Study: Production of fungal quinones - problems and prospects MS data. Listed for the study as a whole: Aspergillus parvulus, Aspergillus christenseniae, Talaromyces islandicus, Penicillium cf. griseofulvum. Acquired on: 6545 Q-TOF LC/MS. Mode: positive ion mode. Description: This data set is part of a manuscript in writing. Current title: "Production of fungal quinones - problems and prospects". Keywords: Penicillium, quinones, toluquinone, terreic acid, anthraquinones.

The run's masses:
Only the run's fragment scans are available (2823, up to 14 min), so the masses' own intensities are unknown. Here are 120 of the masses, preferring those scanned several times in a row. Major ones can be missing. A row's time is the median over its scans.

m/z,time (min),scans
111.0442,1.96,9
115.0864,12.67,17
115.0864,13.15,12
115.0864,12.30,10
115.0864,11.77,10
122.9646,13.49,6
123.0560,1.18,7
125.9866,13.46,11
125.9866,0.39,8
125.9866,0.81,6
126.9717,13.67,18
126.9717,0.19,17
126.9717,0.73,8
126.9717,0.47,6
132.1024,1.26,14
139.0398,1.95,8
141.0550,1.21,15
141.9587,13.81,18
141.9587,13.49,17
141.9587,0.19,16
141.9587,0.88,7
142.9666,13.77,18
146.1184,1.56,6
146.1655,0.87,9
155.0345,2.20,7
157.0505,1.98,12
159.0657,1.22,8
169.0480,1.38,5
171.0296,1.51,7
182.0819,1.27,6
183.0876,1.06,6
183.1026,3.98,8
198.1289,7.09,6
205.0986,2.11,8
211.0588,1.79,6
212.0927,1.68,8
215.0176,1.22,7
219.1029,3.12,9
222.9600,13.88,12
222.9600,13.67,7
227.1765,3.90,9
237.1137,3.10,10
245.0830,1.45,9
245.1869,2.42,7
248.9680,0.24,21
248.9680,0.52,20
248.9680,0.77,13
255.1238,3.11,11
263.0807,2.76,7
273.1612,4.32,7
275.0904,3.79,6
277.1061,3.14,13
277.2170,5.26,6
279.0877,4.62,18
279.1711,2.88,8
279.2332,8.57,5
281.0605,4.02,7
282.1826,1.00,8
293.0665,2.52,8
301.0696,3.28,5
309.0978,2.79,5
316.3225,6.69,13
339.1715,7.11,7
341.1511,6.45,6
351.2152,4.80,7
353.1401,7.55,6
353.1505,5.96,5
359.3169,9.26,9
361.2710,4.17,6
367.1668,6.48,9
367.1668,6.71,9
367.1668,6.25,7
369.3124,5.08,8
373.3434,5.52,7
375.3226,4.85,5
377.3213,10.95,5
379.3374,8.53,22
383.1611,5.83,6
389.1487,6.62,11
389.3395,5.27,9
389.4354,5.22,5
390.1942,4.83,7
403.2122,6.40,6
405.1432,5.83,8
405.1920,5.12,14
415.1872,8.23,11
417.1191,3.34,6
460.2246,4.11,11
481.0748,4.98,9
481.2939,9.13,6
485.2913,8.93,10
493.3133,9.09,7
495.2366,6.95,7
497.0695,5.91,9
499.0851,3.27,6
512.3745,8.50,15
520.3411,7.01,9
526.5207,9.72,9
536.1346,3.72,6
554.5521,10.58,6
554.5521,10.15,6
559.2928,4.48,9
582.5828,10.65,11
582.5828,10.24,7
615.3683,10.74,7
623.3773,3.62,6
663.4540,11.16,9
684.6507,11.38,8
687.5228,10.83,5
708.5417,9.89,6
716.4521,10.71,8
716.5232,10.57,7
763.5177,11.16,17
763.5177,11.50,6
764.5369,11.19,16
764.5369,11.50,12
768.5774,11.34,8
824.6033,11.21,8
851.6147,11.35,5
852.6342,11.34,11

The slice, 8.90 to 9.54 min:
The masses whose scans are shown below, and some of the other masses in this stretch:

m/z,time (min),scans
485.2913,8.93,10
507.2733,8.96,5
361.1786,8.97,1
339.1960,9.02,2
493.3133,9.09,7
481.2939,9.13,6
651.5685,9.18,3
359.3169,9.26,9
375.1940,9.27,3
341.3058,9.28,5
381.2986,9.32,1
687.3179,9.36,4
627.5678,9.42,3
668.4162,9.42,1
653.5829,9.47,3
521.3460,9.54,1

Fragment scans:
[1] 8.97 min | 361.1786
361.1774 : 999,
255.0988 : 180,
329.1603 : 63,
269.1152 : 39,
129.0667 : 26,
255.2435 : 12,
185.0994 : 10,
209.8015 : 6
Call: Tentative composition C22H26NaO3+. Another ion of the same compound would help confirm this.

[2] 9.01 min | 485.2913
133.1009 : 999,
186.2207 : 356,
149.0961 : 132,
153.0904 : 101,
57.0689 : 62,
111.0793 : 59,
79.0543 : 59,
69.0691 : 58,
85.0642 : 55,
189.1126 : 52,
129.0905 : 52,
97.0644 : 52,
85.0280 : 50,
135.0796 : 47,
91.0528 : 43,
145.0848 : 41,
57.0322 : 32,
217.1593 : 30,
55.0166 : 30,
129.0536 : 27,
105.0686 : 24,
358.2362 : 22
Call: Tentatively CCCc1ccc(C2OC(C(O)CO)C3OC(c4ccc(CCC)cc4)OC(CCC)C3O2)cc1 (C29H40O6, [M+H]+). Class: Benzene and substituted derivatives.
Peaks:
m/z 57.0689 C4H9+
m/z 69.0691 C5H9+
m/z 79.0543 C6H7+
m/z 85.0280 C4H5O2+
m/z 85.0642 C5H9O+
m/z 91.0528 C7H7+
m/z 97.0644 C6H9O+
m/z 111.0793 C7H11O+
m/z 129.0905 C7H13O2+
m/z 133.1009 C10H13+
m/z 135.0796 C9H11O+
m/z 145.0848 C7H13O3+
m/z 149.0961 C10H13O+
m/z 153.0904 C9H13O2+
m/z 189.1126 C9H17O4+
Possible structures for C29H40O6 [M+H]+ (probability):
CCCc1ccc(C2OC(C(O)CO)C3OC(c4ccc(CCC)cc4)OC(CCC)C3O2)cc1 0.65
not listed 0.35

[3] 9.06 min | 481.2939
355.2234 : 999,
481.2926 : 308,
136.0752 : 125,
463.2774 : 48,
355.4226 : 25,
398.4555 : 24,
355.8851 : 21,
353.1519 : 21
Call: Likely formula C28H42O5 ([M+Na]+, ion C28H42NaO5+). Class: Prenol lipids. This scan alone may not settle the call.
Peaks:
m/z 463.2774 C28H40NaO4+ (loss of H2O)
m/z 481.2926 C28H42NaO5+ precursor
Possible structures for C28H42O5 [M+Na]+ (probability):
Chaxine B, CC(C)C(C)C=CC(C)C1CCC2C(=CC(=O)OC3(C)CCC(O)CC3=O)C(=O)CCC21C 0.29
CC(C)C(C)C=CC(C)C1CCC2C(=CC(=O)OC3CCC(C)(O)C(=O)C3)C(=O)CCC21C 0.04
not listed 0.67

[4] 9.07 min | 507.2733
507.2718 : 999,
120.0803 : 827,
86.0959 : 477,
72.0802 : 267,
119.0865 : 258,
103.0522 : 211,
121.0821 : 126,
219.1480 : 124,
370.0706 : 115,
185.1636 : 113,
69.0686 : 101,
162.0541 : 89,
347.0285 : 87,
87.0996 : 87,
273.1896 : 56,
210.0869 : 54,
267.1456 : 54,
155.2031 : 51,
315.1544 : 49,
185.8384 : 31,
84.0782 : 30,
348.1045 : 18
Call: Comes out with scan 2, and together they fit one molecule, C29H40O6, as [M+H]+ there and [M+Na]+ here. From this scan alone: Fragments with one fitting formula: 120.0803 C8H10N+, 86.0959 C5H12N+, 72.0802 C4H10N+, 69.0686 C5H9+. No formula scored well. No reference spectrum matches.

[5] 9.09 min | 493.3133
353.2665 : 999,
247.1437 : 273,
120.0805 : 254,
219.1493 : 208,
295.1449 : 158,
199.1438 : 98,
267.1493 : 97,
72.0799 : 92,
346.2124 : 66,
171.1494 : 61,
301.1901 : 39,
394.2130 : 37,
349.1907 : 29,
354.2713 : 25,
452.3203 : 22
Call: Fragments with one fitting formula: 120.0805 C8H10N+, 72.0799 C4H10N+. No formula scored well. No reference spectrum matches.

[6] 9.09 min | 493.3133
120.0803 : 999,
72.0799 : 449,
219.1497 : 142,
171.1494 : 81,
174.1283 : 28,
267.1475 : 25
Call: Fragments with one fitting formula: 120.0803 C8H10N+, 72.0799 C4H10N+. No formula scored well. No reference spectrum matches.

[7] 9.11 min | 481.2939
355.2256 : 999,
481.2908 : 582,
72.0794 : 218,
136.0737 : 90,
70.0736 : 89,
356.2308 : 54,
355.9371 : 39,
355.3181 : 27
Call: Likely formula C28H42O5 ([M+Na]+, ion C28H42NaO5+). Class: Prenol lipids. This scan alone may not settle the call.
Possible structures for C28H42O5 [M+Na]+ (probability):
Chaxine B, CC(C)C(C)C=CC(C)C1CCC2C(=CC(=O)OC3(C)CCC(O)CC3=O)C(=O)CCC21C 0.29
CC(C)C(C)C=CC(C)C1CCC2C(=CC(=O)OC3CCC(C)(O)C(=O)C3)C(=O)CCC21C 0.04
not listed 0.67

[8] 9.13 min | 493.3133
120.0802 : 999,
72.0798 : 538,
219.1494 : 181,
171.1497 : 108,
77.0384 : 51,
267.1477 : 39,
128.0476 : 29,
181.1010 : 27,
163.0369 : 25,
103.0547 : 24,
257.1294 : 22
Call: Fragments with one fitting formula: 77.0384 C6H5+, 72.0798 C4H10N+. Formula candidates: C23H45N2O9+, score 0.13. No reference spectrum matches.

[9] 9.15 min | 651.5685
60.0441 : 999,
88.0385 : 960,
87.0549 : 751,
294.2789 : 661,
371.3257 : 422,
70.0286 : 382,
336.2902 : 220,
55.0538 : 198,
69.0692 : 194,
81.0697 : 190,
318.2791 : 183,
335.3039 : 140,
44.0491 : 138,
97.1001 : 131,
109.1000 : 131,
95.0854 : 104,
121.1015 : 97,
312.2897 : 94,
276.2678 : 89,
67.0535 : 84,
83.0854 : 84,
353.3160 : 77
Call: Fragments with one fitting formula: 121.1015 C9H13+, 97.1001 C7H13+, 95.0854 C7H11+, 88.0385 C3H6NO2+, 87.0549 C3H7N2O+, 83.0854 C6H11+, 81.0697 C6H9+, 70.0286 C3H4NO+, 69.0692 C5H9+, 60.0441 C2H6NO+, 55.0538 C4H7+, 44.0491 C2H6N+. Formula candidates: C39H75N2O5+, score 0.16. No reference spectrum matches.

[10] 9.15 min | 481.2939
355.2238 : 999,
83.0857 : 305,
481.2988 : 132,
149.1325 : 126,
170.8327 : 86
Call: Likely formula C28H42O5 ([M+Na]+, ion C28H42NaO5+). This scan alone may not settle the call.
Peaks:
m/z 83.0857 C6H11+
m/z 149.1325 C11H17+
Possible structures for C28H42O5 [M+Na]+ (probability):
Chaxine B, CC(C)C(C)C=CC(C)C1CCC2C(=CC(=O)OC3(C)CCC(O)CC3=O)C(=O)CCC21C 0.29
not listed 0.71

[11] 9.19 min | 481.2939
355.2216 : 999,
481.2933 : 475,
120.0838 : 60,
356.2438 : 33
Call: Likely formula C28H42O5 ([M+Na]+, ion C28H42NaO5+). This scan alone may not settle the call.
Peaks:
m/z 355.2216 C21H32NaO3+
m/z 481.2933 C28H42NaO5+ precursor
Possible structures for C28H42O5 [M+Na]+ (probability):
Chaxine B, CC(C)C(C)C=CC(C)C1CCC2C(=CC(=O)OC3(C)CCC(O)CC3=O)C(=O)CCC21C 0.29
not listed 0.71

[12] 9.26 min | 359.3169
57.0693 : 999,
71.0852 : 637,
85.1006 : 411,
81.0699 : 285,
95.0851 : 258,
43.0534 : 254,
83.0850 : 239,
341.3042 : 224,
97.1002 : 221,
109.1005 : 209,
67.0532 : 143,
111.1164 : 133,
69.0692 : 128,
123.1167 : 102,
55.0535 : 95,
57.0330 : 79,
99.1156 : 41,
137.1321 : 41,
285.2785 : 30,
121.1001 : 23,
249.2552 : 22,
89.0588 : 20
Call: Composition C21H43O4+; not identified further. Class: Glycerolipids. This scan alone may not settle the call.
Peaks:
m/z 43.0534 C3H7+
m/z 55.0535 C4H7+
m/z 57.0330 C3H5O+
m/z 57.0693 C4H9+
m/z 67.0532 C5H7+
m/z 69.0692 C5H9+
m/z 71.0852 C5H11+
m/z 81.0699 C6H9+
m/z 83.0850 C6H11+
m/z 85.1006 C6H13+
m/z 95.0851 C7H11+
m/z 97.1002 C7H13+
m/z 99.1156 C7H15+
m/z 109.1005 C8H13+
m/z 111.1164 C8H15+
m/z 123.1167 C9H15+
m/z 137.1321 C10H17+
m/z 341.3042 C21H41O3+ (loss of H2O)

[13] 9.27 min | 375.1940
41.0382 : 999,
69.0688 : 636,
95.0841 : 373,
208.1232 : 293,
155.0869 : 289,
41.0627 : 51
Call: Likely formula C23H28O3 ([M+Na]+, ion C23H28NaO3+). Another ion of the same compound would help confirm this.
Peaks:
m/z 41.0382 C3H5+
m/z 69.0688 C5H9+

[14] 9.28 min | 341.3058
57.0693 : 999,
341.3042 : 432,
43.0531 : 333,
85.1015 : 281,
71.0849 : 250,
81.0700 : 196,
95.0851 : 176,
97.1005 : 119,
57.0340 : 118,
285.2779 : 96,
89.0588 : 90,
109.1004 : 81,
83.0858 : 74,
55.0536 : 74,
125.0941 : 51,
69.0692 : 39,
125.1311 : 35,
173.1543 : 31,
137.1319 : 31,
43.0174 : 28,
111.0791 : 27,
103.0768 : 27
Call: Probably MG 18:0, C21H42O4, as [M+H-H2O]+.
Peaks:
m/z 43.0531 C3H7+
m/z 55.0536 C4H7+
m/z 57.0340 C3H5O+
m/z 57.0693 C4H9+
m/z 71.0849 C5H11+
m/z 81.0700 C6H9+
m/z 83.0858 C6H11+
m/z 85.1015 C6H13+
m/z 95.0851 C7H11+
m/z 97.1005 C7H13+
m/z 109.1004 C8H13+
m/z 125.0941 C8H13O+
m/z 285.2779 C18H37O2+ (loss of C3H4O)
m/z 341.3042 C21H41O3+ precursor

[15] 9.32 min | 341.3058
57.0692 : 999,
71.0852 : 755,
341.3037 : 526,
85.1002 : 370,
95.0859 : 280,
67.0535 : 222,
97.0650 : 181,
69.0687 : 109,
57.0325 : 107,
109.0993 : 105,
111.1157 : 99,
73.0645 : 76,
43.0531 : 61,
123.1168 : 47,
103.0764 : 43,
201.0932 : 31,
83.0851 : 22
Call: Probably MG 18:0, C21H42O4, as [M+H-H2O]+.
Peaks:
m/z 43.0531 C3H7+
m/z 57.0325 C3H5O+
m/z 57.0692 C4H9+
m/z 67.0535 C5H7+
m/z 69.0687 C5H9+
m/z 71.0852 C5H11+
m/z 73.0645 C4H9O+
m/z 85.1002 C6H13+
m/z 95.0859 C7H11+
m/z 97.0650 C6H9O+
m/z 103.0764 C5H11O2+
m/z 109.0993 C8H13+
m/z 111.1157 C8H15+
m/z 123.1168 C9H15+
m/z 341.3037 C21H41O3+ precursor

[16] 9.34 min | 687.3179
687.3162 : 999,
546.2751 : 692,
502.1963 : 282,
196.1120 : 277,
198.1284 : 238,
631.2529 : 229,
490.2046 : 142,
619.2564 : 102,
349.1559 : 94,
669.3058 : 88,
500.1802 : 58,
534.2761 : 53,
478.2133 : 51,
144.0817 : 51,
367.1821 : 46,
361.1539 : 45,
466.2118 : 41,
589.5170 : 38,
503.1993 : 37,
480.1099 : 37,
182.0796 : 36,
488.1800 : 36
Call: Neutral losses: H2O to 669.3058, C4H8 to 631.2529. No formula scored well. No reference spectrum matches.

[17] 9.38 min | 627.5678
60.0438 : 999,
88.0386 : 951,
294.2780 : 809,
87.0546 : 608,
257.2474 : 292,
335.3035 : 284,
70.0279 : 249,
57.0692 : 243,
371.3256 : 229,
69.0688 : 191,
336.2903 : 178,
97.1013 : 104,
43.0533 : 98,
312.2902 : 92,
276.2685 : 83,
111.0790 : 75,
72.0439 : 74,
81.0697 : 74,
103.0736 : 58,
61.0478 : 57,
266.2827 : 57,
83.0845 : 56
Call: Fragments with one fitting formula: 97.1013 C7H13+, 88.0386 C3H6NO2+, 87.0546 C3H7N2O+, 83.0845 C6H11+, 81.0697 C6H9+, 72.0439 C3H6NO+, 70.0279 C3H4NO+, 69.0688 C5H9+, 60.0438 C2H6NO+, 57.0692 C4H9+, 43.0533 C3H7+. Formula candidates: C37H75N2O5+, score 0.20. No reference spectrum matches.

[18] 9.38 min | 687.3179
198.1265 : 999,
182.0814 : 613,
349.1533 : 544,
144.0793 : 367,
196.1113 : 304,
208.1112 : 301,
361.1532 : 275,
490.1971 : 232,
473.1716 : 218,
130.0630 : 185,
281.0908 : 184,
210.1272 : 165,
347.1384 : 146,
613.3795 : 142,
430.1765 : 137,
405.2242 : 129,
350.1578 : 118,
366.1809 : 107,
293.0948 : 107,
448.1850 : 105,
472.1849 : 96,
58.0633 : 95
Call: Formula candidates: C35H47N2O12+, score 0.11. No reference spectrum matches.

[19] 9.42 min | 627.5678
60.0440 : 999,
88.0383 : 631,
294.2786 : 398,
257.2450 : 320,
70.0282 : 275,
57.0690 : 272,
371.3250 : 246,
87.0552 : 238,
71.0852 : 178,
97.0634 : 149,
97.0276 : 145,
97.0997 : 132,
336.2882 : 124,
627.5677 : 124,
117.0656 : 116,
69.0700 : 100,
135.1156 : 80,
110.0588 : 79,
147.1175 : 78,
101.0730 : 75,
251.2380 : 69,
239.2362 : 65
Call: Fragments with one fitting formula: 97.0997 C7H13+, 88.0383 C3H6NO2+, 87.0552 C3H7N2O+, 71.0852 C5H11+, 70.0282 C3H4NO+, 69.0700 C5H9+, 60.0440 C2H6NO+, 57.0690 C4H9+. Formula candidates: C37H75N2O5+, score 0.20. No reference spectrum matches.

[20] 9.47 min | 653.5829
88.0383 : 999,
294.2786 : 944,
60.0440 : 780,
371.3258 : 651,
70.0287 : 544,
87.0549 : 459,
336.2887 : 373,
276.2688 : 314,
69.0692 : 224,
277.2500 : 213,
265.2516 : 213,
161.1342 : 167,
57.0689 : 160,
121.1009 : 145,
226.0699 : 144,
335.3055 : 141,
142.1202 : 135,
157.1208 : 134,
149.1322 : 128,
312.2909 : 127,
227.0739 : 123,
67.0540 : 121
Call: Fragments with one fitting formula: 149.1322 C11H17+, 121.1009 C9H13+, 88.0383 C3H6NO2+, 87.0549 C3H7N2O+, 70.0287 C3H4NO+, 69.0692 C5H9+, 67.0540 C5H7+, 60.0440 C2H6NO+, 57.0689 C4H9+. Formula candidates: C39H77N2O5+, score 0.19. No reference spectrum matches.

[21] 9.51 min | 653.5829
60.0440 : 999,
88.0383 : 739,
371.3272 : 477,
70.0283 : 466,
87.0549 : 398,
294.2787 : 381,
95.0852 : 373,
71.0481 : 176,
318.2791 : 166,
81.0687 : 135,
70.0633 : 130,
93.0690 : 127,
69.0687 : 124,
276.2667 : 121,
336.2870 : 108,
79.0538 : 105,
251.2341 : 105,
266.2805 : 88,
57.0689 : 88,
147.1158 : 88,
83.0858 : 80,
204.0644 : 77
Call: Fragments with one fitting formula: 95.0852 C7H11+, 88.0383 C3H6NO2+, 87.0549 C3H7N2O+, 83.0858 C6H11+, 70.0283 C3H4NO+, 69.0687 C5H9+, 60.0440 C2H6NO+, 57.0689 C4H9+. Formula candidates: C39H77N2O5+, score 0.14. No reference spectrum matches.

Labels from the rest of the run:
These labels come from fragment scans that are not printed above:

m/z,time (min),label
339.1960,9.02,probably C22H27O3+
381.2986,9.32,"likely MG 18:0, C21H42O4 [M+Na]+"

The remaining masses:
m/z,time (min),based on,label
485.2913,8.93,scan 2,"tentatively CCCc1ccc(C2OC(C(O)CO)C3OC(c4ccc(CCC)cc4)OC(CCC)C3O2)cc1, C29H40O6 [M+H]+"
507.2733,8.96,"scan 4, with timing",probably [M+Na]+ of the molecule that gives 485.2913 (C29H40O6)
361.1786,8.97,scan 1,tentatively C22H26NaO3+
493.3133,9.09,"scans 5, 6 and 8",unknown
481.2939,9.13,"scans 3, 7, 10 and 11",probably C28H42O5 [M+Na]+
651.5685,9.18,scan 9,unknown
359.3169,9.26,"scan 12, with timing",probably [M+H]+ of the molecule that gives 381.2986 (likely MG 18:0)
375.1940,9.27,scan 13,probably C23H28O3 [M+Na]+
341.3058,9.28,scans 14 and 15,"likely MG 18:0, C21H42O4 [M+H-H2O]+"
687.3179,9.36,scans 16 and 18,unknown
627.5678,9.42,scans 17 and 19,unknown
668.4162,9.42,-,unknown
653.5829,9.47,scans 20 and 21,unknown
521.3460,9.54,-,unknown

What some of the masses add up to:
- At 8.93 min, 2 masses probably come from one molecule, tentatively CCCc1ccc(C2OC(C(O)CO)C3OC(c4ccc(CCC)cc4)OC(CCC)C3O2)cc1 (C29H40O6): 485.2913 [M+H]+ and 507.2733 [M+Na]+.
- At 9.32 min, 2 masses probably come from one molecule, likely MG 18:0 (C21H42O4): 381.2986 [M+Na]+ and 359.3169 [M+H]+.